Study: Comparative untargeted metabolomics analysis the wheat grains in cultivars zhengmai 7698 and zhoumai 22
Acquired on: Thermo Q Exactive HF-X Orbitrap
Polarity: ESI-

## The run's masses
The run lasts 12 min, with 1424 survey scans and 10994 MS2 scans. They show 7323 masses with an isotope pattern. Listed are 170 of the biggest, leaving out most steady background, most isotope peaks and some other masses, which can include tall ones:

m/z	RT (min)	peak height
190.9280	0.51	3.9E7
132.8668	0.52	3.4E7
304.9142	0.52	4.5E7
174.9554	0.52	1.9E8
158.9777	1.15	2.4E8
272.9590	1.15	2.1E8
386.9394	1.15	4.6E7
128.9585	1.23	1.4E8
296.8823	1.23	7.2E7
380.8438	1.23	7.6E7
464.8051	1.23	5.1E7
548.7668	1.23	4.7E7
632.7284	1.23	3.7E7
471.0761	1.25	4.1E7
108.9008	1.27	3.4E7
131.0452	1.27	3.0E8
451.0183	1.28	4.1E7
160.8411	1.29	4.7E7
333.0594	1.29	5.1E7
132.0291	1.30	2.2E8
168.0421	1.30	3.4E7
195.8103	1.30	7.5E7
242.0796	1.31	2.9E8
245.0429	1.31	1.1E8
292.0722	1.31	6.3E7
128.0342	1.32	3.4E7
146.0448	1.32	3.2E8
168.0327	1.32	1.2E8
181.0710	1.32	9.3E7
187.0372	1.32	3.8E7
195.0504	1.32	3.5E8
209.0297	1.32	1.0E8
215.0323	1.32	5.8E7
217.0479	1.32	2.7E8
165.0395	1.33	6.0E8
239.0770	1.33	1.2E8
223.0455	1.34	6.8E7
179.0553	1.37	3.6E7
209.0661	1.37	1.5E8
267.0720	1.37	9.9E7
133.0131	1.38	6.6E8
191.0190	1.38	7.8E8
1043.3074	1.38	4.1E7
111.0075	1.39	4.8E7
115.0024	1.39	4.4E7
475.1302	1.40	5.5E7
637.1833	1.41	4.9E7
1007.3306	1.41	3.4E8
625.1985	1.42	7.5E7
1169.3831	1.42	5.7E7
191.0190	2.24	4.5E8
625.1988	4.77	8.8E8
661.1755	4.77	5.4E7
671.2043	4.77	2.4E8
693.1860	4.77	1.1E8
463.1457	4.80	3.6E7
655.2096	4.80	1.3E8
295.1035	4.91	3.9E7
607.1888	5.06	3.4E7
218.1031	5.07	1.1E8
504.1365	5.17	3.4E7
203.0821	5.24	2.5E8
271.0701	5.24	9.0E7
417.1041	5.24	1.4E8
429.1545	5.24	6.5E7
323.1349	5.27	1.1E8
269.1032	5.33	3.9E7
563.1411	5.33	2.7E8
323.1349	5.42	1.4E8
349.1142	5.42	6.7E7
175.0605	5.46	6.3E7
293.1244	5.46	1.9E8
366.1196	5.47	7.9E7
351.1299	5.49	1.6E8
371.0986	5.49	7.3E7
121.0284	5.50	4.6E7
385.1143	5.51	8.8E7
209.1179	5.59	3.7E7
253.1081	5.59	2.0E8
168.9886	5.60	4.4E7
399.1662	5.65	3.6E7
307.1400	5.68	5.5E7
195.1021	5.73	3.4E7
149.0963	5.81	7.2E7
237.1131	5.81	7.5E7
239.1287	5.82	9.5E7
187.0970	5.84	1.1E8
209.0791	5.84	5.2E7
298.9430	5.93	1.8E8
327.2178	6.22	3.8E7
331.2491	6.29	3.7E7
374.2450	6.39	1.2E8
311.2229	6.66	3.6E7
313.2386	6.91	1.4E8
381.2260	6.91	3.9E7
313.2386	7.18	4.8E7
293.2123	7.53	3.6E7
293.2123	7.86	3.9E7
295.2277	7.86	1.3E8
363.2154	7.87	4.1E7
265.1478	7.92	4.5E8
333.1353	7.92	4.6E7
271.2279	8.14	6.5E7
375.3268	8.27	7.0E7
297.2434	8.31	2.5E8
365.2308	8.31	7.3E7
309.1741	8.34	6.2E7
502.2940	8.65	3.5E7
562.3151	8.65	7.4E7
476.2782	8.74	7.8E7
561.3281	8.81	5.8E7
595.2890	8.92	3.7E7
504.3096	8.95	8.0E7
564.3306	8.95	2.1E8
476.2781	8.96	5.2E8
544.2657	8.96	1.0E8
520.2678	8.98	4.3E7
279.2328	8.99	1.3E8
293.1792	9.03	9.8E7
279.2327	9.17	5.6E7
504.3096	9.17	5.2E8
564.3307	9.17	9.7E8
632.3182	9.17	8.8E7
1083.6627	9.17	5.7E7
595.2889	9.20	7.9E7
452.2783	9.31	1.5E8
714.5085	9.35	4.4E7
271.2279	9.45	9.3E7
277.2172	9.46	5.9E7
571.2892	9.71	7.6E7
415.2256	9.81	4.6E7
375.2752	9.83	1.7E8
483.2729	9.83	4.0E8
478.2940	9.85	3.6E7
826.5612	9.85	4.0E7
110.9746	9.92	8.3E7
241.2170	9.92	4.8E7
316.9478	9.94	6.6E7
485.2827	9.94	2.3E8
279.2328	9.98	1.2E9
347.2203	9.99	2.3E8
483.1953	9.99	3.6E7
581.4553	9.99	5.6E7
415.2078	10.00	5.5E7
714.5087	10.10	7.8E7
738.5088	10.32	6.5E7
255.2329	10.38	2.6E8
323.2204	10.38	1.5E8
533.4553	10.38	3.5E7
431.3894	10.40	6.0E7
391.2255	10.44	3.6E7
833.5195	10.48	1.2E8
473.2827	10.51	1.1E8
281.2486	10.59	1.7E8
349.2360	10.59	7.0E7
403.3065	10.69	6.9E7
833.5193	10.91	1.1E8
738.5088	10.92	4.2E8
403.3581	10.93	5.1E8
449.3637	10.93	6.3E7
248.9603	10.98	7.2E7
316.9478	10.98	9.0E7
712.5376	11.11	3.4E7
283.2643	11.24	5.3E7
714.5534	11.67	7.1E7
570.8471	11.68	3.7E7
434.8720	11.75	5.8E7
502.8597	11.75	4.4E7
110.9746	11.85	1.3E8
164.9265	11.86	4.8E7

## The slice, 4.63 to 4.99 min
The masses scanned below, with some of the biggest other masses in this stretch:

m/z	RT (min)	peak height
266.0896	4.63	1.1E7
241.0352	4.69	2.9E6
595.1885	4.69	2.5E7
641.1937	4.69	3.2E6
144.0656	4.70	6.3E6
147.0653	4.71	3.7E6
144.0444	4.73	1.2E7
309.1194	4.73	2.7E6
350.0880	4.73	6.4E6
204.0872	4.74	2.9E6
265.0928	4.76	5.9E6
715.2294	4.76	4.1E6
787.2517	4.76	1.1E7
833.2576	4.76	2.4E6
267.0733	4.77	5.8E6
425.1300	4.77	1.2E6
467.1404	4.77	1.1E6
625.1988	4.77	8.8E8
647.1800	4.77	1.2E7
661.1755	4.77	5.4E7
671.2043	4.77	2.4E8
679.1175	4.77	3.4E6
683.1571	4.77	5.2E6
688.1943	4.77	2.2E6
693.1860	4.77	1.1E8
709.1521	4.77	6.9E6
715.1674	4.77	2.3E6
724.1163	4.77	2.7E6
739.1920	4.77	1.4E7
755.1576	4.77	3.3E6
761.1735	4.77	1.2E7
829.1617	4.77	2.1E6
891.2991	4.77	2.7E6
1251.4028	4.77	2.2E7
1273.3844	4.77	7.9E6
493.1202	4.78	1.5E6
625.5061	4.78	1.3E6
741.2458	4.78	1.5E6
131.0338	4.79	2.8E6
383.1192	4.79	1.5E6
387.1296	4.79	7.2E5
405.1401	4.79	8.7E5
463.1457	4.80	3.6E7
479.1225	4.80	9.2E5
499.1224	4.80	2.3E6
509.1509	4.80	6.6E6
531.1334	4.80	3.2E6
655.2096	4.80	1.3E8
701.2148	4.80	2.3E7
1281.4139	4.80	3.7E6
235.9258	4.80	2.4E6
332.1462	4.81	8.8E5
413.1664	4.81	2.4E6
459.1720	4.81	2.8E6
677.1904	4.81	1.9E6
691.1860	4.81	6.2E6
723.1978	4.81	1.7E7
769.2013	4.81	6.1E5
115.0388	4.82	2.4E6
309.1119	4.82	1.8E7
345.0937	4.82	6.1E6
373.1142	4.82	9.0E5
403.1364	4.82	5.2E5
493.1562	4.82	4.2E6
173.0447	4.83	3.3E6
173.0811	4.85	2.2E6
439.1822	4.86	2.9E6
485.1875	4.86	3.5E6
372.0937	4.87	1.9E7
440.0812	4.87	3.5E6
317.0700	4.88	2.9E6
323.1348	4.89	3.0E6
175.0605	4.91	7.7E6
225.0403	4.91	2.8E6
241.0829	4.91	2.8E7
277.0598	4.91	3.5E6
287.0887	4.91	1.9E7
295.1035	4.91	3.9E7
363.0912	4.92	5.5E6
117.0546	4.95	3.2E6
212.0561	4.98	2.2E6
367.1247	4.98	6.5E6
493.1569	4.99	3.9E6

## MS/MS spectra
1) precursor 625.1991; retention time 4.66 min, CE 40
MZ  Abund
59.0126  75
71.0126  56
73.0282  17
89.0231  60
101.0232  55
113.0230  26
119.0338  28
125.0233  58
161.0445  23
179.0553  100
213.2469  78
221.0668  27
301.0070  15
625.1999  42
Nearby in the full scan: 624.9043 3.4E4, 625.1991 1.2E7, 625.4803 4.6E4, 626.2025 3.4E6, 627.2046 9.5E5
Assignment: [M-H]- of C25H38O18; a weak lead is COc1ccc(OC2OC(COC3OC(COC4OC(CO)C(O)C(O)C4O)C(O)C(O)C3O)C(O)C(O)C2O)cc1O or something close to it. (p = 0.51).
Fragment ions: 59.0126 C2H3O2- | 71.0126 C3H3O2- | 73.0282 C3H5O2- | 89.0231 C3H5O3- | 101.0232 C4H5O3- | 113.0230 C5H5O3- | 119.0338 C4H7O4- | 125.0233 C6H5O3- | 161.0445 C6H9O5- | 179.0553 C6H11O6- | 625.1999 C25H37O18- precursor

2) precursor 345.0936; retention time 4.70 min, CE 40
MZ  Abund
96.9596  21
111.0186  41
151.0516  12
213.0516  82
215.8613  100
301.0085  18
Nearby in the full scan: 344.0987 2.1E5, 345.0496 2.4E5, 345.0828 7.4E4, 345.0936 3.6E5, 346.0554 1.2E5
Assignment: Best ion formula, uncertain: C13H17N2O9-. A better scan would help confirm this. The spectrum may be mixed.

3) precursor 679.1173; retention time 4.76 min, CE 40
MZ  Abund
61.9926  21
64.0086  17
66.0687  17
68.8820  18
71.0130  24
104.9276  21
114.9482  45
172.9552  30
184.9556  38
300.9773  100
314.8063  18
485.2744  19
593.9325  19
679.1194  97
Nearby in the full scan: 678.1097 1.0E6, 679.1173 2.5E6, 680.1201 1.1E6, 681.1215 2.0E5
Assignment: Reads as inorganic or metal-containing ion. (p = 0.65)

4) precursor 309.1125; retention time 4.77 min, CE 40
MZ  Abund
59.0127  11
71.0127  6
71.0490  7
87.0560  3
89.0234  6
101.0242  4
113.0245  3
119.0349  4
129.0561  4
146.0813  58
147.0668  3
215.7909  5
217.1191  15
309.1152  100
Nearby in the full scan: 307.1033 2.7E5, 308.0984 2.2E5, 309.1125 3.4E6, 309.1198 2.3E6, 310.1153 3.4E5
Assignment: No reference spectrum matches. No confident formula.

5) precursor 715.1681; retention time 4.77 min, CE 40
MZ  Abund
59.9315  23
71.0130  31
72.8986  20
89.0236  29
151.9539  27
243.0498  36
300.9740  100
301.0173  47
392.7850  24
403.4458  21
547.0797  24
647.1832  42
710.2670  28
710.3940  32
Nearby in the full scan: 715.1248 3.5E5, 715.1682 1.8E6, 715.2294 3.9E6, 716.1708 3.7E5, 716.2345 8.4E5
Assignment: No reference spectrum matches. No confident formula. The spectrum may be mixed.

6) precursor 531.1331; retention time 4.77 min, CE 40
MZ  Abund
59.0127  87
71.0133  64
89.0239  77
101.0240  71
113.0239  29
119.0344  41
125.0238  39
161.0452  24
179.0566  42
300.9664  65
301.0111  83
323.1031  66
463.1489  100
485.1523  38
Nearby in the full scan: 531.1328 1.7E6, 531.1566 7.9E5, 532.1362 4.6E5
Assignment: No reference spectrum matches. No confident formula.

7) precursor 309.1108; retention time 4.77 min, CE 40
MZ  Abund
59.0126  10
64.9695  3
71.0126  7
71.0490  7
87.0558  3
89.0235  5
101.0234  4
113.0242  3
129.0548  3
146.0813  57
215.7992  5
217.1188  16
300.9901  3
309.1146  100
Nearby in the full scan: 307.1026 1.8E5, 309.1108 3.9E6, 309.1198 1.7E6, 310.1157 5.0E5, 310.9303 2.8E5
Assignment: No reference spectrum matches. No confident formula.

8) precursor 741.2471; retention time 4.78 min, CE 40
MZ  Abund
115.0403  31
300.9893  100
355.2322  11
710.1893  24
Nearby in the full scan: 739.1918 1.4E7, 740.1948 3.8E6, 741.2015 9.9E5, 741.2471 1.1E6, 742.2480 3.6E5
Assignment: Best ion formula, uncertain: C30H45O21-. This ion alone may not settle the call.

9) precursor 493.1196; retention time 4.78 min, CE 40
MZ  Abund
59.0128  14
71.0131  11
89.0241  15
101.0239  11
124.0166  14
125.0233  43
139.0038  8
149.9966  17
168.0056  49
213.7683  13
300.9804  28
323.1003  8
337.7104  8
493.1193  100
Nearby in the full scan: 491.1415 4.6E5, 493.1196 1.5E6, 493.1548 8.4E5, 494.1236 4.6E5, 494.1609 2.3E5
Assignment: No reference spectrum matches. No confident formula.

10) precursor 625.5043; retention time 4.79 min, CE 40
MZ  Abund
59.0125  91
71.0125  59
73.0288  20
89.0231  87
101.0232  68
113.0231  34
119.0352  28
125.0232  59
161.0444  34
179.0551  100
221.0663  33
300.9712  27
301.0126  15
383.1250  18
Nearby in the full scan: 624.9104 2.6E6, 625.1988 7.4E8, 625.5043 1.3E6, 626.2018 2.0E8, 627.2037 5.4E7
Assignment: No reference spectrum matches. No confident formula. The spectrum may be mixed.

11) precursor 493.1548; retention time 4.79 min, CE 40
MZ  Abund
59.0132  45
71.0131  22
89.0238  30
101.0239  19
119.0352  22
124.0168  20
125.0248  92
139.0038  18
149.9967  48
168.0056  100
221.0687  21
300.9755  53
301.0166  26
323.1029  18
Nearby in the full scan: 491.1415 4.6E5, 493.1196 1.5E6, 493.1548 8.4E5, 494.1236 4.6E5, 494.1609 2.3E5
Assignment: The ion is C20H29O14-. A better scan would help confirm this. The spectrum may be mixed.

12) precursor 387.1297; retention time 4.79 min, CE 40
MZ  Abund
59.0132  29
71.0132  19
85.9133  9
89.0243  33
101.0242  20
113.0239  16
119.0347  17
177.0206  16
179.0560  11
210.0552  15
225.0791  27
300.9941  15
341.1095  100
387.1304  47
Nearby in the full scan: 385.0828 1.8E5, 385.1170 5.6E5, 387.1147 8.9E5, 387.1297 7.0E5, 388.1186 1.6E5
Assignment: The ion is C17H23O10-. The spectrum may be mixed.

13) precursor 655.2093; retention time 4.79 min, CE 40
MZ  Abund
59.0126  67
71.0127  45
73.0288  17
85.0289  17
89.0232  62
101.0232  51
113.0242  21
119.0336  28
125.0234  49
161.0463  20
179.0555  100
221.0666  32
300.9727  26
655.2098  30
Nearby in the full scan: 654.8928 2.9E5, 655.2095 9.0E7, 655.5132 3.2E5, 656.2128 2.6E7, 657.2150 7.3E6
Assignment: Best ion formula, uncertain: C26H39O19-. (p = 0.83).
Fragment ions: 59.0126 C2H3O2- | 71.0127 C3H3O2- | 73.0288 C3H5O2- | 85.0289 C4H5O2- | 89.0232 C3H5O3- | 101.0232 C4H5O3- | 113.0242 C5H5O3- | 119.0336 C4H7O4- | 125.0234 C6H5O3- | 179.0555 C6H11O6- | 655.2098 C26H39O19- precursor

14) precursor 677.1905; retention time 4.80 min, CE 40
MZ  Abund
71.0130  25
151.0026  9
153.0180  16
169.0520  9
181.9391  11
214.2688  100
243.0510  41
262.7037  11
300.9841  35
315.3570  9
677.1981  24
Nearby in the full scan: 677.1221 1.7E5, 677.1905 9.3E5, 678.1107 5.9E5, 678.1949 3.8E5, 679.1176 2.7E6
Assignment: Comes out with scan 13, and the two masses fit one molecule, C26H40O19, as [M-H]- there and [M+Na-2H]- here. So this ion is probably C26H38NaO19-.

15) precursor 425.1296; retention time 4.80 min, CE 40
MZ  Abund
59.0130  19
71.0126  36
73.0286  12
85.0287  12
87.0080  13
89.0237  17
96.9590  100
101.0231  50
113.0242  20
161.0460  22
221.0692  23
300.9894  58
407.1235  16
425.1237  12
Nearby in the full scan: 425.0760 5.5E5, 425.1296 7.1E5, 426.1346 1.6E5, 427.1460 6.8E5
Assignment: Best ion formula, uncertain: C16H25O13-. This ion alone may not settle the call.

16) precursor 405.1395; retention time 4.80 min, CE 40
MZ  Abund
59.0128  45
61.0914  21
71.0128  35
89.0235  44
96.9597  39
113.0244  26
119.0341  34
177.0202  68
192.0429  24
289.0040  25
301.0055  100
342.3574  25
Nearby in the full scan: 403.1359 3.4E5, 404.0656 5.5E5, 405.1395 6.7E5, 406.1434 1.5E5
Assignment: Best ion formula, uncertain: C17H25O11-. This ion alone may not settle the call.

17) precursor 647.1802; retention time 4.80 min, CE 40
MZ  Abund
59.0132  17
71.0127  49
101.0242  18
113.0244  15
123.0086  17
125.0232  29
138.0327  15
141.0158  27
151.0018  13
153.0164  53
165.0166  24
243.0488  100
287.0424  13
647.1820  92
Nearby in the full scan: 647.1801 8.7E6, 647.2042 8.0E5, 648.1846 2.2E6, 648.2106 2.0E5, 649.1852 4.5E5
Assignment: Comes out with scan 1, and together they fit one molecule, C25H38O18, as [M-H]- there and [M+Na-2H]- here. Going by this scan only: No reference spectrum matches. No confident formula.

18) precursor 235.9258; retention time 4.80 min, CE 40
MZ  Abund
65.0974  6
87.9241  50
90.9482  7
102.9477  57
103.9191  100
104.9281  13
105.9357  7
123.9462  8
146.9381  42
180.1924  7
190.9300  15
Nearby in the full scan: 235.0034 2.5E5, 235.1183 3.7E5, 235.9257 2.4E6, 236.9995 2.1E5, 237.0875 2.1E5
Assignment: Reads as inorganic or metal-containing ion. (p = 0.80)

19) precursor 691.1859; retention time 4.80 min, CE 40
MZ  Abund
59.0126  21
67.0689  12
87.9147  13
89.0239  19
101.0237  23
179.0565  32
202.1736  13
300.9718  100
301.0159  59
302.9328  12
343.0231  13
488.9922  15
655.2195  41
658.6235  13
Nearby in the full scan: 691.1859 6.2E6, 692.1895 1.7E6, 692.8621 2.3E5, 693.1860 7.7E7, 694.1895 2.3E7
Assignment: Comes out with scan 13, and the two masses fit one molecule, C26H40O19, as [M-H]- there and [M+Cl]- here. That would make the ion C26H40ClO19-.

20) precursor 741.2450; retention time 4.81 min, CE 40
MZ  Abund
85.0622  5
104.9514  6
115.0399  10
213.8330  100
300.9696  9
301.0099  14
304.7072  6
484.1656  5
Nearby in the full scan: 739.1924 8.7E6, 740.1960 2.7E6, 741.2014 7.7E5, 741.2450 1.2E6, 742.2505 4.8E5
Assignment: Best ion formula, uncertain: C30H45O21-. This ion alone may not settle the call. Some main peaks are unassigned, so the spectrum may be mixed.

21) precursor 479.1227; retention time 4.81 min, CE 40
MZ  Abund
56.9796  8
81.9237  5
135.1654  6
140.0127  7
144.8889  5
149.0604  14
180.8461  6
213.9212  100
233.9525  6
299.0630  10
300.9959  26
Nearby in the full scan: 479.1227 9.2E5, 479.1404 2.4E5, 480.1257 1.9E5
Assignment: Best ion formula, uncertain: C17H28NaO12S-. This ion alone may not settle the call. Some main peaks are unassigned, so the spectrum may be mixed.

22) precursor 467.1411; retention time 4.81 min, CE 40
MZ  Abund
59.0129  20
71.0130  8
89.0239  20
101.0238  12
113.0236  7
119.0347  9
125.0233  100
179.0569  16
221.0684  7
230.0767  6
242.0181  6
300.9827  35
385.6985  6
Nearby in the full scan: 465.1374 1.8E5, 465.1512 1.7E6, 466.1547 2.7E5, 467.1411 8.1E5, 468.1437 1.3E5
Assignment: C18H27O14-; most likely C18H28O14 as [M-H]-. No structure assigned. (p = 0.85).
Fragment ions: 59.0129 C2H3O2- | 71.0130 C3H3O2- | 89.0239 C3H5O3- | 101.0238 C4H5O3- | 113.0236 C5H5O3- | 119.0347 C4H7O4- | 125.0233 C6H5O3-

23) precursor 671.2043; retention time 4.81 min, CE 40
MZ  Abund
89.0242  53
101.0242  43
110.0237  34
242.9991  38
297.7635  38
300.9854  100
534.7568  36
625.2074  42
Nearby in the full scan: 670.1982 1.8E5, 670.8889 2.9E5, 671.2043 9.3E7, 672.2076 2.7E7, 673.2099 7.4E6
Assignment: Comes out with scan 1, and together they fit one molecule, C25H38O18, as [M-H]- there and [M+HCOO]- here. The ion is then C26H39O20-.

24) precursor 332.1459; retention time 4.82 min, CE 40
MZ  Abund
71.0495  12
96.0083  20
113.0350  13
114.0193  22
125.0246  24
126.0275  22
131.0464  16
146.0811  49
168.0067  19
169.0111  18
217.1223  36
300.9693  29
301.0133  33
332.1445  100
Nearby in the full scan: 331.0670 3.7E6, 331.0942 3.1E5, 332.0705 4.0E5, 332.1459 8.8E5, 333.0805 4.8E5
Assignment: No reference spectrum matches. No confident formula.

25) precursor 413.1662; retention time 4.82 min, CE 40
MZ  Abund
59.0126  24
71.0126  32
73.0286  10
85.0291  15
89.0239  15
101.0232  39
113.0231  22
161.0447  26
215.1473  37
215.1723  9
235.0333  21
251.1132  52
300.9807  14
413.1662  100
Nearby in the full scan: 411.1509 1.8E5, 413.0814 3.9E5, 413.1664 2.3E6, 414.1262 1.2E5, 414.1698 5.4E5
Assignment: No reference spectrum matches. No confident formula.

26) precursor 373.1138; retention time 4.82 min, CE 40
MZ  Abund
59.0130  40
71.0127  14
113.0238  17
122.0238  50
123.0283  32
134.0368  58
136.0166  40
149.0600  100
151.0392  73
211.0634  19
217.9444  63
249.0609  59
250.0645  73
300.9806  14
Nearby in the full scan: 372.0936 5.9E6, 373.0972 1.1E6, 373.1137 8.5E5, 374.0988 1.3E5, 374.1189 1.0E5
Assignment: Best ion formula, uncertain: C16H21O10-. A better scan would help confirm this. (p = 0.74) The spectrum may be mixed.
Fragment ions: 59.0130 C2H3O2- | 71.0127 C3H3O2- | 113.0238 C5H5O3- | 123.0283 C3H7O5- | 134.0368 C8H6O2-• | 149.0600 C9H9O2- | 151.0392 C8H7O3- | 249.0609 C9H13O8-

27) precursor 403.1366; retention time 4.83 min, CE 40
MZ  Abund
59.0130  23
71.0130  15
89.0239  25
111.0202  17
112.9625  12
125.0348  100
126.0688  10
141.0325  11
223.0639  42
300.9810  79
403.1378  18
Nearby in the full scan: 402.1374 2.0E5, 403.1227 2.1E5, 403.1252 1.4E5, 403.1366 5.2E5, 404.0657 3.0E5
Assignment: Best ion formula, uncertain: C16H23N2O10-. (p = 0.51).
Chance of each structure for C16H24N2O10 [M-H]-: Cc1cn(C2CC(O)C(COC3OC(CO)C(O)C(O)C3O)O2)c(=O)[nH]c1=O, p=33% | something else, p=67%
Fragment ions: 59.0130 C2H3O2- | 71.0130 C3H3O2- | 89.0239 C3H5O3- | 125.0348 C5H5N2O2-

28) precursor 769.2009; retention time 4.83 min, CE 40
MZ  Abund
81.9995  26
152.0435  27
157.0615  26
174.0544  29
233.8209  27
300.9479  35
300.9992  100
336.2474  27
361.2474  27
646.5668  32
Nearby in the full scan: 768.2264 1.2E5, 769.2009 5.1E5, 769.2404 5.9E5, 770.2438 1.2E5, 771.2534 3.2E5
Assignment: Appears at about the same time as scan 13, and the two masses fit one molecule, C26H40O19, as [M-H]- there and [M+CF3COO]- here. That would make the ion C28H40F3O21-.

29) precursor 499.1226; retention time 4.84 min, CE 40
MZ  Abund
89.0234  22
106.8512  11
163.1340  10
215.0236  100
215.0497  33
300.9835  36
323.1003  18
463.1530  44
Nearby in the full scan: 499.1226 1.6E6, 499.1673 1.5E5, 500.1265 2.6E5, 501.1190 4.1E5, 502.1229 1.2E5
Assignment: The ion is C19H28ClO13-. This ion alone may not settle the call.

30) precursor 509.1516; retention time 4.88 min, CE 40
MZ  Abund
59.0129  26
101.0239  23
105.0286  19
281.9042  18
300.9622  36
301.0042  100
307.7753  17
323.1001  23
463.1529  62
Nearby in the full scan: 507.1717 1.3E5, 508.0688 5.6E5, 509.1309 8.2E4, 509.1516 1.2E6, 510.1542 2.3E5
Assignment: Comes out with scan 29, and the two masses fit one molecule, C19H28O13, as [M+Cl]- there and [M+HCOO]- here. The ion is then C20H29O15-.

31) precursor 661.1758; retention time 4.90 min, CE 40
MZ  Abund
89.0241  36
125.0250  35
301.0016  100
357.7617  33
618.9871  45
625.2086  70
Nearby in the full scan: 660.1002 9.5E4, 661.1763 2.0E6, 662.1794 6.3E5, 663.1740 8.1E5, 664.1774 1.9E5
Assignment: This mass peaks at the same time as that of scan 1, and together they fit one molecule, C25H38O18, as [M-H]- there and [M+Cl]- here. So this ion is probably C25H38ClO18-.

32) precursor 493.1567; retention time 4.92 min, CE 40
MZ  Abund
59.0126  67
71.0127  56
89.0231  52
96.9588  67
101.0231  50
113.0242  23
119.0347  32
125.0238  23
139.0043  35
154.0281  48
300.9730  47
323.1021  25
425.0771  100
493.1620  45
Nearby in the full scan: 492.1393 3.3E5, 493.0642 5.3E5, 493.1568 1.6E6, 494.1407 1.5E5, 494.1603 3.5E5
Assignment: The ion is C20H29O14-.

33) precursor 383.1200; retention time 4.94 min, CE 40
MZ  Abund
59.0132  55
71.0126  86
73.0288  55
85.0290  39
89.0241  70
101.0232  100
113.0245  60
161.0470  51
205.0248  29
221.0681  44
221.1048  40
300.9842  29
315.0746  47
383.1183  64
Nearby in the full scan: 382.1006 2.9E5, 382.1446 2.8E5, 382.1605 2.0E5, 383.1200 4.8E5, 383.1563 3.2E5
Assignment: The ion is C14H23O12-. (p = 0.99). Likely class: Organooxygen compounds.
Fragment ions: 59.0132 C2H3O2- | 71.0126 C3H3O2- | 73.0288 C3H5O2- | 85.0290 C4H5O2- | 89.0241 C3H5O3- | 101.0232 C4H5O3- | 113.0245 C5H5O3- | 383.1183 C14H23O12- precursor

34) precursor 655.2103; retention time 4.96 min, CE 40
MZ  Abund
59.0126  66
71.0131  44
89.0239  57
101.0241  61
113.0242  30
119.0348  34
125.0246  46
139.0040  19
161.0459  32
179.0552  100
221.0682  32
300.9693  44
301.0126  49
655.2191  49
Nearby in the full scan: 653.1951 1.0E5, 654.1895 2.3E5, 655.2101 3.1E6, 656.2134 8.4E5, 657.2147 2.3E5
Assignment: Best ion formula, uncertain: C26H39O19-. (p = 0.83).
Fragment ions: 59.0126 C2H3O2- | 71.0131 C3H3O2- | 89.0239 C3H5O3- | 101.0241 C4H5O3- | 113.0242 C5H5O3- | 119.0348 C4H7O4- | 179.0552 C6H11O6-

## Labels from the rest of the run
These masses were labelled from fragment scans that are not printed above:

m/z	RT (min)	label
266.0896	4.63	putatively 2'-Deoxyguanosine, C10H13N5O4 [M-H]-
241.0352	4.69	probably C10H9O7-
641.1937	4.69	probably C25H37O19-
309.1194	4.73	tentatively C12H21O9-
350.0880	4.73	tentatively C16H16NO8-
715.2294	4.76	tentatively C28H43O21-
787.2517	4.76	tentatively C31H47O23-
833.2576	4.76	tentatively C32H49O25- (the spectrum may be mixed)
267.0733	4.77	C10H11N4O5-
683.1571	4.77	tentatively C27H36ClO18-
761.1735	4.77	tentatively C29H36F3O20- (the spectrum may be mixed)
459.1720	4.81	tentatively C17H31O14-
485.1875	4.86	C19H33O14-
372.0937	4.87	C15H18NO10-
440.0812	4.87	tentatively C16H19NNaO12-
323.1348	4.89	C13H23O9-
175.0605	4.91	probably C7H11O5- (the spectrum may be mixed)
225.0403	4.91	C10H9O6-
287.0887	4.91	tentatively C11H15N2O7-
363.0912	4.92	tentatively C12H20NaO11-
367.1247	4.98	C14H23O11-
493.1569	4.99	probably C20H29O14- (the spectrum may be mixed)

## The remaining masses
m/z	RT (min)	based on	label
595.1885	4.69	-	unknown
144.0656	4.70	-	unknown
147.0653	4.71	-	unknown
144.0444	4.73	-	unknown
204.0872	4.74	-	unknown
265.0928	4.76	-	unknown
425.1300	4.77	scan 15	tentatively C16H25O13-
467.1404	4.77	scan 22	probably C18H28O14 [M-H]-
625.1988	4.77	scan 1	tentatively COc1ccc(OC2OC(COC3OC(COC4OC(CO)C(O)C(O)C4O)C(O)C(O)C3O)C(O)C(O)C2O)cc1O or an isomer, C25H38O18 [M-H]-
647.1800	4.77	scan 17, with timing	probably [M+Na-2H]- of the molecule that gives 625.1988 (C25H38O18)
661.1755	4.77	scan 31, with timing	probably [M+Cl]- of the molecule that gives 625.1988 (C25H38O18)
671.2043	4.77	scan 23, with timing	probably [M+HCOO]- of the molecule that gives 625.1988 (C25H38O18)
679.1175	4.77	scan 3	probably an inorganic or metal-containing ion
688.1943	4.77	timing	probably [M+NO3]- of the molecule that gives 625.1988 (C25H38O18)
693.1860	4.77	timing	probably [M-H+HCOONa]- of the molecule that gives 625.1988 (C25H38O18)
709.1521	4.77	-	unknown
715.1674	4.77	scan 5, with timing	probably [M-H]- of the molecule that gives 761.1735 (tentatively C28H35F3O18)
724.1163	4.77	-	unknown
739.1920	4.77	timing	probably [M+CF3COO]- of the molecule that gives 625.1988 (C25H38O18)
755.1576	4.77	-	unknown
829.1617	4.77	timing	probably [M+HCOO+HCOONa]- of the molecule that gives 761.1735 (tentatively C28H35F3O18)
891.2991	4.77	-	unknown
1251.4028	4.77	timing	probably [2M-H]- of the molecule that gives 625.1988 (C25H38O18)
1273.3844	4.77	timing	probably [2M+Na-2H]- of the molecule that gives 625.1988 (C25H38O18)
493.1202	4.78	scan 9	unknown
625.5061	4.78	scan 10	unknown
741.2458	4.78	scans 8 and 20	tentatively C30H45O21-
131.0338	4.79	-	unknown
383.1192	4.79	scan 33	C14H23O12-
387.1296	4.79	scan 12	probably C17H23O10- (the spectrum may be mixed)
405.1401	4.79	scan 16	tentatively C17H25O11-
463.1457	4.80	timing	probably [M-H]- of the molecule that gives 509.1509 (tentatively C19H28O13)
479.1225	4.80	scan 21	tentatively C17H28NaO12S- (the spectrum may be mixed)
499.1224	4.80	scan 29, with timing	probably [M+Cl]- of the molecule that gives 509.1509 (tentatively C19H28O13)
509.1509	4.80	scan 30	tentatively C20H29O15-, which with 463.1457, 499.1224 and 531.1334 fits [M+HCOO]- of C19H28O13
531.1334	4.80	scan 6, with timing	probably [M-H+HCOONa]- of the molecule that gives 509.1509 (tentatively C19H28O13)
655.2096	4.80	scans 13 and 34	tentatively C26H39O19-, which with 701.2148, 691.1860, 677.1904, 723.1978 and 769.2013 fits [M-H]- of C26H40O19
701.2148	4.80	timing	probably [M+HCOO]- of the molecule that gives 655.2096 (tentatively C26H40O19)
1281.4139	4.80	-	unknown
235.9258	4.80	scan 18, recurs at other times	probably an inorganic or metal-containing ion (perhaps background, or a peak's tail)
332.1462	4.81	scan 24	unknown
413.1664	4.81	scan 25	unknown
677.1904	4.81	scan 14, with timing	probably [M+Na-2H]- of the molecule that gives 655.2096 (tentatively C26H40O19)
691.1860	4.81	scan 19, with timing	probably [M+Cl]- of the molecule that gives 655.2096 (tentatively C26H40O19)
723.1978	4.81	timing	probably [M-H+HCOONa]- of the molecule that gives 655.2096 (tentatively C26H40O19)
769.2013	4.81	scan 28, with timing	probably [M+CF3COO]- of the molecule that gives 655.2096 (tentatively C26H40O19)
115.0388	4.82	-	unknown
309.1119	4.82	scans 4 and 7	unknown
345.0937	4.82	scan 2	tentatively C13H17N2O9- (the spectrum may be mixed)
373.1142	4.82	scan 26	tentatively C16H21O10- (the spectrum may be mixed)
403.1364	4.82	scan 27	tentatively C16H23N2O10-
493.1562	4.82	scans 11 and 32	probably C20H29O14- (the spectrum may be mixed)
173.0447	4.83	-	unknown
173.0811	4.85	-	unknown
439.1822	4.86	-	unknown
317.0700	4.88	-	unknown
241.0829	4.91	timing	probably [M-H]- of the molecule that gives 287.0887 (tentatively C10H14N2O5)
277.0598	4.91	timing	probably [M+Cl]- of the molecule that gives 287.0887 (tentatively C10H14N2O5)
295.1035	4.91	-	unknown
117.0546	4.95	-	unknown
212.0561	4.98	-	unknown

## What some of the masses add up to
- At 4.77 min, 9 masses probably come from one molecule, tentatively COc1ccc(OC2OC(COC3OC(COC4OC(CO)C(O)C(O)C4O)C(O)C(O)C3O)C(O)C(O)C2O)cc1O or an isomer (C25H38O18): 625.1988 [M-H]-, 671.2043 [M+HCOO]-, 661.1755 [M+Cl]-, 688.1943 [M+NO3]-, 647.1800 [M+Na-2H]-, 693.1860 [M-H+HCOONa]-, 739.1920 [M+CF3COO]-, 1251.4028 [2M-H]- and 1273.3844 [2M+Na-2H]-.
- At 4.77 min, 3 masses probably come from one molecule, C28H35F3O18: 761.1735 [M+HCOO]-, 715.1674 [M-H]- and 829.1617 [M+HCOO+HCOONa]-.
- At 4.80 min, 6 masses probably come from one molecule, C26H40O19: 655.2096 [M-H]-, 701.2148 [M+HCOO]-, 691.1860 [M+Cl]-, 677.1904 [M+Na-2H]-, 723.1978 [M-H+HCOONa]- and 769.2013 [M+CF3COO]-.
- At 4.80 min, 4 masses probably come from one molecule, C19H28O13: 509.1509 [M+HCOO]-, 463.1457 [M-H]-, 499.1224 [M+Cl]- and 531.1334 [M-H+HCOONa]-.
- At 4.91 min, 3 masses probably come from one molecule, C10H14N2O5: 287.0887 [M+HCOO]-, 241.0829 [M-H]- and 277.0598 [M+Cl]-.